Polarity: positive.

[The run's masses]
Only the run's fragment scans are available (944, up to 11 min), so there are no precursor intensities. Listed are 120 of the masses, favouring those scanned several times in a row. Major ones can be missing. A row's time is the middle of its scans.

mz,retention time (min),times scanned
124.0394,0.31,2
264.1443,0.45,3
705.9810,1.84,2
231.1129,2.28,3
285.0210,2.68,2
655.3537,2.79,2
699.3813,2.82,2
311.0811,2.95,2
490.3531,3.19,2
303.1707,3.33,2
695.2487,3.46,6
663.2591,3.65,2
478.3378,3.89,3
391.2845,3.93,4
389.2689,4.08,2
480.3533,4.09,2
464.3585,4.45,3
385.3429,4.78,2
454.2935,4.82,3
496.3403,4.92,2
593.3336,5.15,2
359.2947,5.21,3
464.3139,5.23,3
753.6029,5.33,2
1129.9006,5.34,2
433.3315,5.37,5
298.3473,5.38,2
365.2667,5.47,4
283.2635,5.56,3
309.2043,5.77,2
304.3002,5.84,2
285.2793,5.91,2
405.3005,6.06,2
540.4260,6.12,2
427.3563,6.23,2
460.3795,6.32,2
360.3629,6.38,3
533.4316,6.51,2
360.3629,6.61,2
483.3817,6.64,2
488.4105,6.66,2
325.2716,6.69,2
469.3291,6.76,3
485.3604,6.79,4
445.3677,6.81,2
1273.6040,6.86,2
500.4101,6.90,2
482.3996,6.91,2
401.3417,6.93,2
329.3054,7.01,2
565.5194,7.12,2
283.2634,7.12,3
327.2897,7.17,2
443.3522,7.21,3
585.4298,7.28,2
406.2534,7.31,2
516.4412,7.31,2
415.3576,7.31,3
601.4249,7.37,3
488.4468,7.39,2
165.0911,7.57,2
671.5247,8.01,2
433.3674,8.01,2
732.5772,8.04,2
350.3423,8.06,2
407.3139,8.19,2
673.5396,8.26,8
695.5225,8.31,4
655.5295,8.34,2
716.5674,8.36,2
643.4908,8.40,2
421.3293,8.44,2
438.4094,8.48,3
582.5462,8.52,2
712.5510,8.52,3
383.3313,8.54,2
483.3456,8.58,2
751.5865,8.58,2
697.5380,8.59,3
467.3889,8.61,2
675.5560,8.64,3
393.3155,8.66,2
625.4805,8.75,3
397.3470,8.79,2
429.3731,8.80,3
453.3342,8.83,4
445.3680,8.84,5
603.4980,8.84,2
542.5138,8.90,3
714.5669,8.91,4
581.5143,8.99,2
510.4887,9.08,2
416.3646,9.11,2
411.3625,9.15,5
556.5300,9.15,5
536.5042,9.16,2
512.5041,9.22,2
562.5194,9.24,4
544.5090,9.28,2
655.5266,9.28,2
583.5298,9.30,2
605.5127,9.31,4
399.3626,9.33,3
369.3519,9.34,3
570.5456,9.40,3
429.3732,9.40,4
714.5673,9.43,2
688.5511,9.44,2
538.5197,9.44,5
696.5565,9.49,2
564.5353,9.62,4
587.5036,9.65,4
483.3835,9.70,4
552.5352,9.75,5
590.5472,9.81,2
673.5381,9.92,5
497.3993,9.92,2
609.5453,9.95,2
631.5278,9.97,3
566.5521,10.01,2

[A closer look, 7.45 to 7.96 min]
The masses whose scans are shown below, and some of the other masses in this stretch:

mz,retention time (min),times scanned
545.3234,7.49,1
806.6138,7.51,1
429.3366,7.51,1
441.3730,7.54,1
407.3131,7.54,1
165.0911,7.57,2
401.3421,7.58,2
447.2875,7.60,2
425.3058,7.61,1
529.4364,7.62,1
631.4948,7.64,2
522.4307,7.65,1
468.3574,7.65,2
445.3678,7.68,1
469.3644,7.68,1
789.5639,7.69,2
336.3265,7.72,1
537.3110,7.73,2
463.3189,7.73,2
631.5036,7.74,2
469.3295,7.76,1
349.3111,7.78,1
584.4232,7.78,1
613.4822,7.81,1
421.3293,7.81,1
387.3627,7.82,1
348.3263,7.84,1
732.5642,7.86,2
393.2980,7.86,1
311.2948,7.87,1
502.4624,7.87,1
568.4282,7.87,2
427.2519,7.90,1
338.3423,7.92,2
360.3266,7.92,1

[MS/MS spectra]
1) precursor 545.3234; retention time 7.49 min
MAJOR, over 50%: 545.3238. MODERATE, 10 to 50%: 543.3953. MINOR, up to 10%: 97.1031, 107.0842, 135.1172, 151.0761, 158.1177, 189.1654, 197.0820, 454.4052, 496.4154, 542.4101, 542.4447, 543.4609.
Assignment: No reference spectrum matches. Formula: undetermined. Fragments with one fitting formula: 158.1177 C8H16NO2+, 135.1172 C10H15+.

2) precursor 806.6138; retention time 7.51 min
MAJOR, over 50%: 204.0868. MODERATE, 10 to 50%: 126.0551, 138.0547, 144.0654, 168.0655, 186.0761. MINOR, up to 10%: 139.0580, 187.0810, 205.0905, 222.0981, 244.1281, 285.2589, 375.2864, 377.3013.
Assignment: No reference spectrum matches. Formula: undetermined. Fragments with one fitting formula: 168.0655 C8H10NO3+, 144.0654 C6H10NO3+, 138.0547 C7H8NO2+, 126.0551 C6H8NO2+.

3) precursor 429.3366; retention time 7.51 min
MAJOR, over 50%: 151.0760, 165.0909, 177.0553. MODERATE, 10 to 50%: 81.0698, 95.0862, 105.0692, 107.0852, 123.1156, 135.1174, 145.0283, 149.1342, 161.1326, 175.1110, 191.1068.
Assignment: C28H45O3+; most likely C28H44O3 as [M+H]+. No structure assigned.
Peak assignments:
  m/z 81.0698 C6H9+
  m/z 95.0862 C7H11+
  m/z 105.0692 C8H9+
  m/z 107.0852 C8H11+
  m/z 135.1174 C10H15+
  m/z 145.0283 C9H5O2+
  m/z 151.0760 C9H11O2+
  m/z 161.1326 C12H17+
  m/z 165.0909 C10H13O2+
  m/z 175.1110 C12H15O+
  m/z 177.0553 C10H9O3+
  m/z 191.1068 C12H15O2+

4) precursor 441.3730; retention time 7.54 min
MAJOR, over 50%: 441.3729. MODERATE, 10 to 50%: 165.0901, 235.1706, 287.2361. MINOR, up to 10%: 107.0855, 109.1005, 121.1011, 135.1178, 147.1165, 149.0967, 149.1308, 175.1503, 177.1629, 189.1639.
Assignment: Ion formula C30H49O2+; adduct and structure open.
Peak assignments:
  m/z 107.0855 C8H11+
  m/z 109.1005 C8H13+
  m/z 121.1011 C9H13+
  m/z 135.1178 C10H15+
  m/z 147.1165 C11H15+
  m/z 149.0967 C10H13O+
  m/z 165.0901 C10H13O2+
  m/z 177.1629 C13H21+
  m/z 189.1639 C14H21+
  m/z 287.2361 C20H31O+
  m/z 441.3729 C30H49O2+ precursor
Ranked candidates for C30H48O2 [M+H]+:
  11-oxo-alpha-amyrin, CC1CCC2(C)CCC3(C)C(=CC(=O)C4C5(C)CCC(O)C(C)(C)C5CCC43C)C2C1C (15%)
  something else (85%)

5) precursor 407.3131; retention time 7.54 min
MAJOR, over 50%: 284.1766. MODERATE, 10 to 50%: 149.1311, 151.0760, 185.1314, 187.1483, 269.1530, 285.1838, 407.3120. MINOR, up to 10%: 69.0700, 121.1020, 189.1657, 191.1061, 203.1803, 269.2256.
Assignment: Ion formula C23H44NaO4+; adduct and structure open. This ion alone may not settle the call. Much of the strong signal is not assigned to this ion.

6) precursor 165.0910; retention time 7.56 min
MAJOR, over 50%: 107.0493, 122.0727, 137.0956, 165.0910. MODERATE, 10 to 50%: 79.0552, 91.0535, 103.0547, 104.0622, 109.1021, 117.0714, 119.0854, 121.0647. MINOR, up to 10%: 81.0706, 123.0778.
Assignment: C10H13O2+; most likely C10H12O2 as [M+H]+. No structure assigned.
Peak assignments:
  m/z 79.0552 C6H7+
  m/z 81.0706 C6H9+
  m/z 91.0535 C7H7+
  m/z 103.0547 C8H7+
  m/z 104.0622 C8H8+•
  m/z 107.0493 C7H7O+
  m/z 109.1021 C8H13+
  m/z 119.0854 C9H11+
  m/z 121.0647 C8H9O+
  m/z 122.0727 C8H10O+•
  m/z 137.0956 C9H13O+
  m/z 165.0910 C10H13O2+ precursor

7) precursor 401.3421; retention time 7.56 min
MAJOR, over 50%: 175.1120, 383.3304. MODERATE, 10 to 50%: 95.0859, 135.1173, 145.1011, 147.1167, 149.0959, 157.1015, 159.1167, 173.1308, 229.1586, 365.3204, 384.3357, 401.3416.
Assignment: C27H45O2+; most likely C27H44O2 as [M+H]+. No structure assigned. Likely class: Steroids and steroid derivatives.
Peak assignments:
  m/z 95.0859 C7H11+
  m/z 135.1173 C10H15+
  m/z 145.1011 C11H13+
  m/z 147.1167 C11H15+
  m/z 149.0959 C10H13O+
  m/z 157.1015 C12H13+
  m/z 159.1167 C12H15+
  m/z 175.1120 C12H15O+
  m/z 229.1586 C16H21O+
  m/z 365.3204 C27H41+
  m/z 383.3304 C27H43O+
  m/z 401.3416 C27H45O2+ precursor

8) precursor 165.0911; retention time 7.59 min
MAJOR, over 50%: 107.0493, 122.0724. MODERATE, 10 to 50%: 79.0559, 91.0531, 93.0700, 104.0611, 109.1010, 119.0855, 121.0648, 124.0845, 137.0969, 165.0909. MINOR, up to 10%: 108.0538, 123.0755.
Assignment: C10H13O2+; most likely C10H12O2 as [M+H]+. No structure assigned.
Peak assignments:
  m/z 93.0700 C7H9+
  m/z 104.0611 C8H8+•
  m/z 107.0493 C7H7O+
  m/z 109.1010 C8H13+
  m/z 119.0855 C9H11+
  m/z 121.0648 C8H9O+
  m/z 122.0724 C8H10O+•
  m/z 137.0969 C9H13O+
  m/z 165.0909 C10H13O2+ precursor

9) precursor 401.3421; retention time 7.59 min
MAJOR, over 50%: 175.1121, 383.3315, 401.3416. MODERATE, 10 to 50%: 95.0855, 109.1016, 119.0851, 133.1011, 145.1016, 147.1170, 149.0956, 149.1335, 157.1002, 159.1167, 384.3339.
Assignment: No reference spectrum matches. Formula: undetermined. Neutral losses: H2O to 383.3315. Fragments with one fitting formula: 159.1167 C12H15+, 147.1170 C11H15+, 145.1016 C11H13+, 133.1011 C10H13+, 109.1016 C8H13+, 95.0855 C7H11+.

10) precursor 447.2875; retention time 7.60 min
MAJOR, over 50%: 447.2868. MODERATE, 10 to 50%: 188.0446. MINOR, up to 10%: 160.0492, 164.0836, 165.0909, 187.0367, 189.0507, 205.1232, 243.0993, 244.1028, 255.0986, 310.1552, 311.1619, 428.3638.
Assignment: C28H40NaO3+; most likely C28H40O3 as [M+Na]+. No structure assigned. Likely class: Prenol lipids.
Peak assignments:
  m/z 165.0909 C10H13O2+
  m/z 187.0367 C9H8NaO3+
  m/z 188.0446 C9H9NaO3+•
  m/z 243.0993 C13H16NaO3+
  m/z 255.0986 C14H16NaO3+
  m/z 311.1619 C18H24NaO3+
  m/z 447.2868 C28H40NaO3+ precursor
Ranked candidates for C28H40O3 [M+Na]+:
  COC1=CC(=O)C(C)=C(CC=C(C)CCC=C(C)CCC=C(C)CCC=C(C)C)C1=O (26%)
  something else (74%)

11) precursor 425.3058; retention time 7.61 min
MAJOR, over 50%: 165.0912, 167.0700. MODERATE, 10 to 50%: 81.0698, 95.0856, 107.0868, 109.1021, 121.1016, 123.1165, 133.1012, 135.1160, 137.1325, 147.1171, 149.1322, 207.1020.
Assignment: Comes out with scan 10, and together they fit one molecule, C28H40O3, as [M+Na]+ there and [M+H]+ here. The ion is then C28H41O3+.
Peak assignments:
  m/z 81.0698 C6H9+
  m/z 95.0856 C7H11+
  m/z 109.1021 C8H13+
  m/z 121.1016 C9H13+
  m/z 123.1165 C9H15+
  m/z 133.1012 C10H13+
  m/z 135.1160 C10H15+
  m/z 137.1325 C10H17+
  m/z 147.1171 C11H15+
  m/z 149.1322 C11H17+
  m/z 165.0912 C10H13O2+
  m/z 167.0700 C9H11O3+
  m/z 207.1020 C12H15O3+
Ranked candidates for C28H40O3 [M+H]+:
  COC1=CC(=O)C(C)=C(CC=C(C)CCC=C(C)CCC=C(C)CCC=C(C)C)C1=O (26%)
  something else (74%)

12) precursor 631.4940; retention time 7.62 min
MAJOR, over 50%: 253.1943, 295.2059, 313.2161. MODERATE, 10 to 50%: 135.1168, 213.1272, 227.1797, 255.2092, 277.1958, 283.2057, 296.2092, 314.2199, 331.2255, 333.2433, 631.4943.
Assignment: Tentative composition C39H67O6+.
Peak assignments:
  m/z 135.1168 C10H15+
  m/z 213.1272 C15H17O+
  m/z 227.1797 C17H23+
  m/z 253.1943 C19H25+
  m/z 277.1958 C21H25+
  m/z 283.2057 C20H27O+
  m/z 295.2059 C21H27O+
  m/z 313.2161 C21H29O2+
  m/z 333.2433 C21H33O3+
  m/z 631.4943 C39H67O6+ precursor

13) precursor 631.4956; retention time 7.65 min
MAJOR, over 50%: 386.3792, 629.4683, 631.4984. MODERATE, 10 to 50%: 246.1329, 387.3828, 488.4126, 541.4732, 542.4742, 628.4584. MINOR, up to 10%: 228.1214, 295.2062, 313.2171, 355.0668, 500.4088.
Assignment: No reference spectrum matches. Formula: undetermined.

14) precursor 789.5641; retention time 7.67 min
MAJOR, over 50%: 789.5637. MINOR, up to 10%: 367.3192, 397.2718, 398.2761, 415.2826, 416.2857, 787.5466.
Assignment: Likely CC(CCC(=O)O)C1CCC2C3C(O)CC4CC(OC(=O)CCC(C)C5CCC6C7CCC8CC(O)CCC8(C)C7CC(O)C56C)CCC4(C)C3CCC12C or a close isomer (C48H78O7, [M+Na]+). Likely class: Steroids and steroid derivatives.
Peak assignments:
  m/z 367.3192 C21H44NaO3+
  m/z 397.2718 C24H38NaO3+
  m/z 415.2826 C24H40NaO4+
  m/z 789.5637 C48H78NaO7+ precursor
Ranked candidates for C48H78O7 [M+Na]+:
  CC(CCC(=O)O)C1CCC2C3C(O)CC4CC(OC(=O)CCC(C)C5CCC6C7CCC8CC(O)CCC8(C)C7CC(O)C56C)CCC4(C)C3CCC12C (18%)
  CC(CCC(=O)OC1CCC2(C)C(CCC3C2CC(O)C2(C)C(C(C)CCC(=O)O)CCC32)C1)C1CCC2C3CCC4CC(O)CCC4(C)C3CC(O)C12C (10%)
  CC(CCC(=O)OC1CCC2(C)C(C1)CC(O)C1C2CCC2(C)C(C(C)CCC(=O)O)CCC12)C1CCC2C3C(O)CC4CC(O)CCC4(C)C3CCC12C (7%)
  CC(CCC(=O)OC1CC2CC(O)CCC2(C)C2CCC3(C)C(C(C)CCC(=O)O)CCC3C12)C1CCC2C3C(O)CC4CC(O)CCC4(C)C3CCC12C (4%)
  CC(CCC(=O)OC1CCC2(C)C(CCC3C2CC(O)C2(C)C(C(C)CCC(=O)O)CCC32)C1)C1CCC2C3C(O)CC4CC(O)CCC4(C)C3CCC12C (3%)
  something else (58%)

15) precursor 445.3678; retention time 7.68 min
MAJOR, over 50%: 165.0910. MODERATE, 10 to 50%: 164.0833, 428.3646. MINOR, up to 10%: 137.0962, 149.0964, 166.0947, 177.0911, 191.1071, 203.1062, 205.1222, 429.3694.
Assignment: C29H49O3+; most likely C29H48O3 as [M+H]+. No structure assigned.
Peak assignments:
  m/z 137.0962 C9H13O+
  m/z 149.0964 C10H13O+
  m/z 164.0833 C10H12O2+•
  m/z 165.0910 C10H13O2+
  m/z 177.0911 C11H13O2+
  m/z 191.1071 C12H15O2+
  m/z 205.1222 C13H17O2+
  m/z 428.3646 C29H48O2+•
Ranked candidates for C29H48O3 [M+H]+:
  Cc1c(C)c2c(c(C)c1O)CC(=O)C(C)(CCCC(C)CCCC(C)CCCC(C)C)O2 (16%)
  Cc1c(C)c2c(c(C)c1O)CCC(C)(CCCC(C)CCCC(C)CCCC1(C)CO1)O2 (in silico) (6%)
  something else (78%)

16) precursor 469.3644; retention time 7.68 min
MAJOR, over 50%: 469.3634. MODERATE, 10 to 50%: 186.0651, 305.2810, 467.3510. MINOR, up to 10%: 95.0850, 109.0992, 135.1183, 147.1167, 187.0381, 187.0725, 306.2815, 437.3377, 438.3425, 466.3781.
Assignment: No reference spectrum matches. Formula: undetermined. Neutral losses: CH4O to 437.3377. Fragments with one fitting formula: 147.1167 C11H15+.

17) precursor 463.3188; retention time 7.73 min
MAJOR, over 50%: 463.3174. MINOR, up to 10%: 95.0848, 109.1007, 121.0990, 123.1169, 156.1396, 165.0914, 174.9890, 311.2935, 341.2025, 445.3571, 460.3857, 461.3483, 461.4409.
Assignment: Ion formula C29H44NaO3+; adduct and structure open. This ion alone may not settle the call.

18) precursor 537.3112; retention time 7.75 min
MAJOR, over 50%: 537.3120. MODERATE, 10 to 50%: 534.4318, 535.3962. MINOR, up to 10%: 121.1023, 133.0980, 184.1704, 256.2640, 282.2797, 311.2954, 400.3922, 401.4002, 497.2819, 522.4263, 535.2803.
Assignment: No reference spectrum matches. Formula: undetermined.

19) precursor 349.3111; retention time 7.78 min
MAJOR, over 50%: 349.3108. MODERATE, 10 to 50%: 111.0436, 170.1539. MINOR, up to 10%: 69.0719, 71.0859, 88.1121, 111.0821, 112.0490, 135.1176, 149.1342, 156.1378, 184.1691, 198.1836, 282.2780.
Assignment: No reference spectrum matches. Formula: undetermined. Fragments with one fitting formula: 111.0436 C6H7O2+, 88.1121 C5H14N+, 71.0859 C5H11+.

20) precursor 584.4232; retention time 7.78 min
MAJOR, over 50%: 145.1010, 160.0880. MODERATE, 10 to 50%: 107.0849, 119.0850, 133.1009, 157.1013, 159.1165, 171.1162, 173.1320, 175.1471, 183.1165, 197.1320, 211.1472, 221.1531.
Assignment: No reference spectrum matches. Formula: undetermined. Fragments with one fitting formula: 159.1165 C12H15+, 157.1013 C12H13+, 145.1010 C11H13+, 133.1009 C10H13+.

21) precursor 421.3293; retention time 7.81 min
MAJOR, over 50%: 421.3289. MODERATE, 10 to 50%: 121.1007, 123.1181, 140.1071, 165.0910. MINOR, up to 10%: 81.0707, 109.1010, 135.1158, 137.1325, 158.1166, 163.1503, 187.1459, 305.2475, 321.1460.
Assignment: C24H46NaO4+; most likely C24H46O4 as [M+Na]+. No structure assigned. This ion alone may not settle the call.
Peak assignments:
  m/z 81.0707 C6H9+
  m/z 109.1010 C8H13+
  m/z 121.1007 C9H13+
  m/z 137.1325 C10H17+
  m/z 165.0910 C10H13O2+
  m/z 421.3289 C24H46NaO4+ precursor

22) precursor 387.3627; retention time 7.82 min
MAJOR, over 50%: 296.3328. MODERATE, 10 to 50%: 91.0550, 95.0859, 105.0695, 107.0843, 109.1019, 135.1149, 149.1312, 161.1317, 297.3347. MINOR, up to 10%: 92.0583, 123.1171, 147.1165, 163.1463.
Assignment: Ion formula C27H47O+; adduct and structure open.

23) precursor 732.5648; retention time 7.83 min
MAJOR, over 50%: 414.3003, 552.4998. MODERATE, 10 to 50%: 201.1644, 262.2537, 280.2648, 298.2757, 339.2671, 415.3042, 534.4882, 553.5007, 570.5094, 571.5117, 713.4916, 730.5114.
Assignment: Ion formula C40H78NO10+; adduct and structure open. This scan alone may not settle the call.

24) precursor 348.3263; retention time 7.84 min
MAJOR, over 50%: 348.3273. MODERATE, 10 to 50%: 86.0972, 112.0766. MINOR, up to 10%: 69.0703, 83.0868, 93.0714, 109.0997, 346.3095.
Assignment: Ion formula C23H42NO+; adduct and structure open. This scan alone may not settle the call.
Peak assignments:
  m/z 69.0703 C5H9+
  m/z 86.0972 C5H12N+
  m/z 112.0766 C6H10NO+
  m/z 348.3273 C23H42NO+ precursor

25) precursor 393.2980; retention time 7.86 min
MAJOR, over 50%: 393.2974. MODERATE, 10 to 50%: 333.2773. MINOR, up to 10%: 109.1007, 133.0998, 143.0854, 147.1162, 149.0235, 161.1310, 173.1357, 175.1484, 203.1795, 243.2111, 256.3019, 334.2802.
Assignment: C22H42NaO4+; most likely C22H42O4 as [M+Na]+. No structure assigned. This scan alone may not settle the call.
Peak assignments:
  m/z 109.1007 C8H13+
  m/z 143.0854 C11H11+
  m/z 147.1162 C11H15+
  m/z 175.1484 C13H19+
  m/z 203.1795 C15H23+
  m/z 333.2773 C20H38NaO2+
  m/z 393.2974 C22H42NaO4+ precursor
Ranked candidates for C22H42O4 [M+Na]+:
  Dioctyl adipate, CCCCCCCCOC(=O)CCCCC(=O)OCCCCCCCC (16%)
  something else (84%)

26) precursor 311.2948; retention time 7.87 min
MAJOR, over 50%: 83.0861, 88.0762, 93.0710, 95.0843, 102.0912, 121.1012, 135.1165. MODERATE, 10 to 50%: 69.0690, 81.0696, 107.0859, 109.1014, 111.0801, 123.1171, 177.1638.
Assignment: C20H39O2+; most likely C20H38O2 as [M+H]+. No structure assigned.
Peak assignments:
  m/z 69.0690 C5H9+
  m/z 81.0696 C6H9+
  m/z 83.0861 C6H11+
  m/z 107.0859 C8H11+
  m/z 109.1014 C8H13+
  m/z 111.0801 C7H11O+
  m/z 121.1012 C9H13+
  m/z 123.1171 C9H15+
  m/z 135.1165 C10H15+

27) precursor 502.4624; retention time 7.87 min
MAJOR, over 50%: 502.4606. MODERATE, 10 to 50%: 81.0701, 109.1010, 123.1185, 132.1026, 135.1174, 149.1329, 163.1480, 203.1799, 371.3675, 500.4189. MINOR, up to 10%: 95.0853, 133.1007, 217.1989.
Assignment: Likely CC(C)CCCC(C)C1CCC2C3CCC4CC(NC(CC(C)C)C(=O)O)CCC4(C)C3CCC12C or a close isomer (C33H59NO2, [M+H]+). Likely class: Steroids and steroid derivatives.
Peak assignments:
  m/z 81.0701 C6H9+
  m/z 95.0853 C7H11+
  m/z 109.1010 C8H13+
  m/z 132.1026 C6H14NO2+
  m/z 133.1007 C10H13+
  m/z 135.1174 C10H15+
  m/z 149.1329 C11H17+
  m/z 163.1480 C12H19+
  m/z 203.1799 C15H23+
  m/z 371.3675 C27H47+
  m/z 502.4606 C33H60NO2+ precursor

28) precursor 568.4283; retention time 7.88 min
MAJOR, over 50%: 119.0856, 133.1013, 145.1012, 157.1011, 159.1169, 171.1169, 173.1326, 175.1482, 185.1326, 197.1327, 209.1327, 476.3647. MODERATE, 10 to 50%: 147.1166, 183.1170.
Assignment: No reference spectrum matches. Formula candidates: C36H59NO2P+ 0.31. Fragments with one fitting formula: 173.1326 C13H17+, 171.1169 C13H15+, 159.1169 C12H15+, 157.1011 C12H13+, 147.1166 C11H15+, 145.1012 C11H13+, 133.1013 C10H13+, 119.0856 C9H11+.

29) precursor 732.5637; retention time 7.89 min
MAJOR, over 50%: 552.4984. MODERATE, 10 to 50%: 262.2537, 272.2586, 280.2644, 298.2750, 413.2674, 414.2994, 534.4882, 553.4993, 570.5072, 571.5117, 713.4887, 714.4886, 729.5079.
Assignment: C40H78NO10+; most likely C40H77NO10 as [M+H]+. No structure assigned. Likely class: Sphingolipids.
Peak assignments:
  m/z 262.2537 C18H32N+
  m/z 272.2586 C16H34NO2+
  m/z 280.2644 C18H34NO+
  m/z 298.2750 C18H36NO2+
  m/z 534.4882 C34H64NO3+
  m/z 552.4984 C34H66NO4+

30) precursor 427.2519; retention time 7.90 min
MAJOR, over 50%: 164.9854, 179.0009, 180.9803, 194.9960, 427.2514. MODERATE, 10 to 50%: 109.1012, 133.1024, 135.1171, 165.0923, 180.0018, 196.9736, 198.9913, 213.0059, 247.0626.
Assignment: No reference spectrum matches. Formula: undetermined. Fragments with one fitting formula: 135.1171 C10H15+, 109.1012 C8H13+.

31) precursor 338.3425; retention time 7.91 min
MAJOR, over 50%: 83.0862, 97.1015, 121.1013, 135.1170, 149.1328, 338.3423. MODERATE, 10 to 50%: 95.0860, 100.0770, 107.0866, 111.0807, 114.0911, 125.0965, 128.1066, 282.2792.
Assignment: C22H44NO+; most likely C22H43NO as [M+H]+. No structure assigned. Likely class: Fatty Acyls.
Peak assignments:
  m/z 83.0862 C6H11+
  m/z 95.0860 C7H11+
  m/z 97.1015 C7H13+
  m/z 111.0807 C7H11O+
  m/z 114.0911 C6H12NO+
  m/z 121.1013 C9H13+
  m/z 125.0965 C8H13O+
  m/z 128.1066 C7H14NO+
  m/z 135.1170 C10H15+
  m/z 149.1328 C11H17+
  m/z 282.2792 C18H36NO+
  m/z 338.3423 C22H44NO+ precursor

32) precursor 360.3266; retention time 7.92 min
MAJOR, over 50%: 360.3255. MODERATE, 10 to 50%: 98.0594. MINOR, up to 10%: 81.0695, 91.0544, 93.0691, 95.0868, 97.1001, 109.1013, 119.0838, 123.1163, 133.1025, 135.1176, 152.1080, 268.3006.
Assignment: Tentatively the lipid FA 20:3 amide of pyrrolidine (C24H41NO, [M+H]+). This scan alone may not settle the call.
Peak assignments:
  m/z 81.0695 C6H9+
  m/z 91.0544 C7H7+
  m/z 93.0691 C7H9+
  m/z 98.0594 C5H8NO+
  m/z 109.1013 C8H13+
  m/z 123.1163 C9H15+
  m/z 135.1176 C10H15+
  m/z 152.1080 C9H14NO+
  m/z 268.3006 C18H38N+
  m/z 360.3255 C24H42NO+ precursor

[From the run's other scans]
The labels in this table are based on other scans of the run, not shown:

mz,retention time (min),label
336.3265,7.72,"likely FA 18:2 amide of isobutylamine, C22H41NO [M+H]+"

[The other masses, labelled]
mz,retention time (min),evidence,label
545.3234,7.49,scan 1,unknown
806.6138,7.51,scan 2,unknown
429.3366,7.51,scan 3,probably C28H44O3 [M+H]+
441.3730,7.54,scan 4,C30H49O2+
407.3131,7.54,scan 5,probably C23H44NaO4+ (the spectrum may be mixed)
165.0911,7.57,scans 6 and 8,probably C10H12O2 [M+H]+
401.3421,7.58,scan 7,probably C27H44O2 [M+H]+
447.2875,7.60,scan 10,probably C28H40O3 [M+Na]+
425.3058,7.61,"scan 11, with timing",probably [M+H]+ of the molecule that gives 447.2875 (C28H40O3)
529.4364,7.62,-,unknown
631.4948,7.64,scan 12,tentatively C39H67O6+
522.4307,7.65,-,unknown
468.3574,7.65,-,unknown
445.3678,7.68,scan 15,probably C29H48O3 [M+H]+
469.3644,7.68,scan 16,unknown
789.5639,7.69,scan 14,"likely CC(CCC(=O)O)C1CCC2C3C(O)CC4CC(OC(=O)CCC(C)C5CCC6C7CCC8CC(O)CCC8(C)C7CC(O)C56C)CCC4(C)C3CCC12C or an isomer, C48H78O7 [M+Na]+"
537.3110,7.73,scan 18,unknown
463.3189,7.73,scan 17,probably C29H44NaO3+
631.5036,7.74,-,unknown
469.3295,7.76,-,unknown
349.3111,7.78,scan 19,unknown
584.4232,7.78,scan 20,unknown
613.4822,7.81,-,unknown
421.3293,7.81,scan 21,probably C24H46O4 [M+Na]+
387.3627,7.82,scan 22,probably C27H47O+
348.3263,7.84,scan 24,probably C23H42NO+
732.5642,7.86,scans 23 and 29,probably C40H77NO10 [M+H]+
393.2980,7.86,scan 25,probably C22H42O4 [M+Na]+
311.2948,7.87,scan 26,probably C20H38O2 [M+H]+
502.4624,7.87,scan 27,"likely CC(C)CCCC(C)C1CCC2C3CCC4CC(NC(CC(C)C)C(=O)O)CCC4(C)C3CCC12C or an isomer, C33H59NO2 [M+H]+"
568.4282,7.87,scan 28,unknown
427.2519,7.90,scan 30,unknown
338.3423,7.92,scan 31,probably C22H43NO [M+H]+
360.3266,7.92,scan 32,"tentatively FA 20:3 amide of pyrrolidine, C24H41NO [M+H]+"

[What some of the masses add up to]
- At 7.60 min, 2 masses probably come from one molecule, C28H40O3: 447.2875 [M+Na]+ and 425.3058 [M+H]+.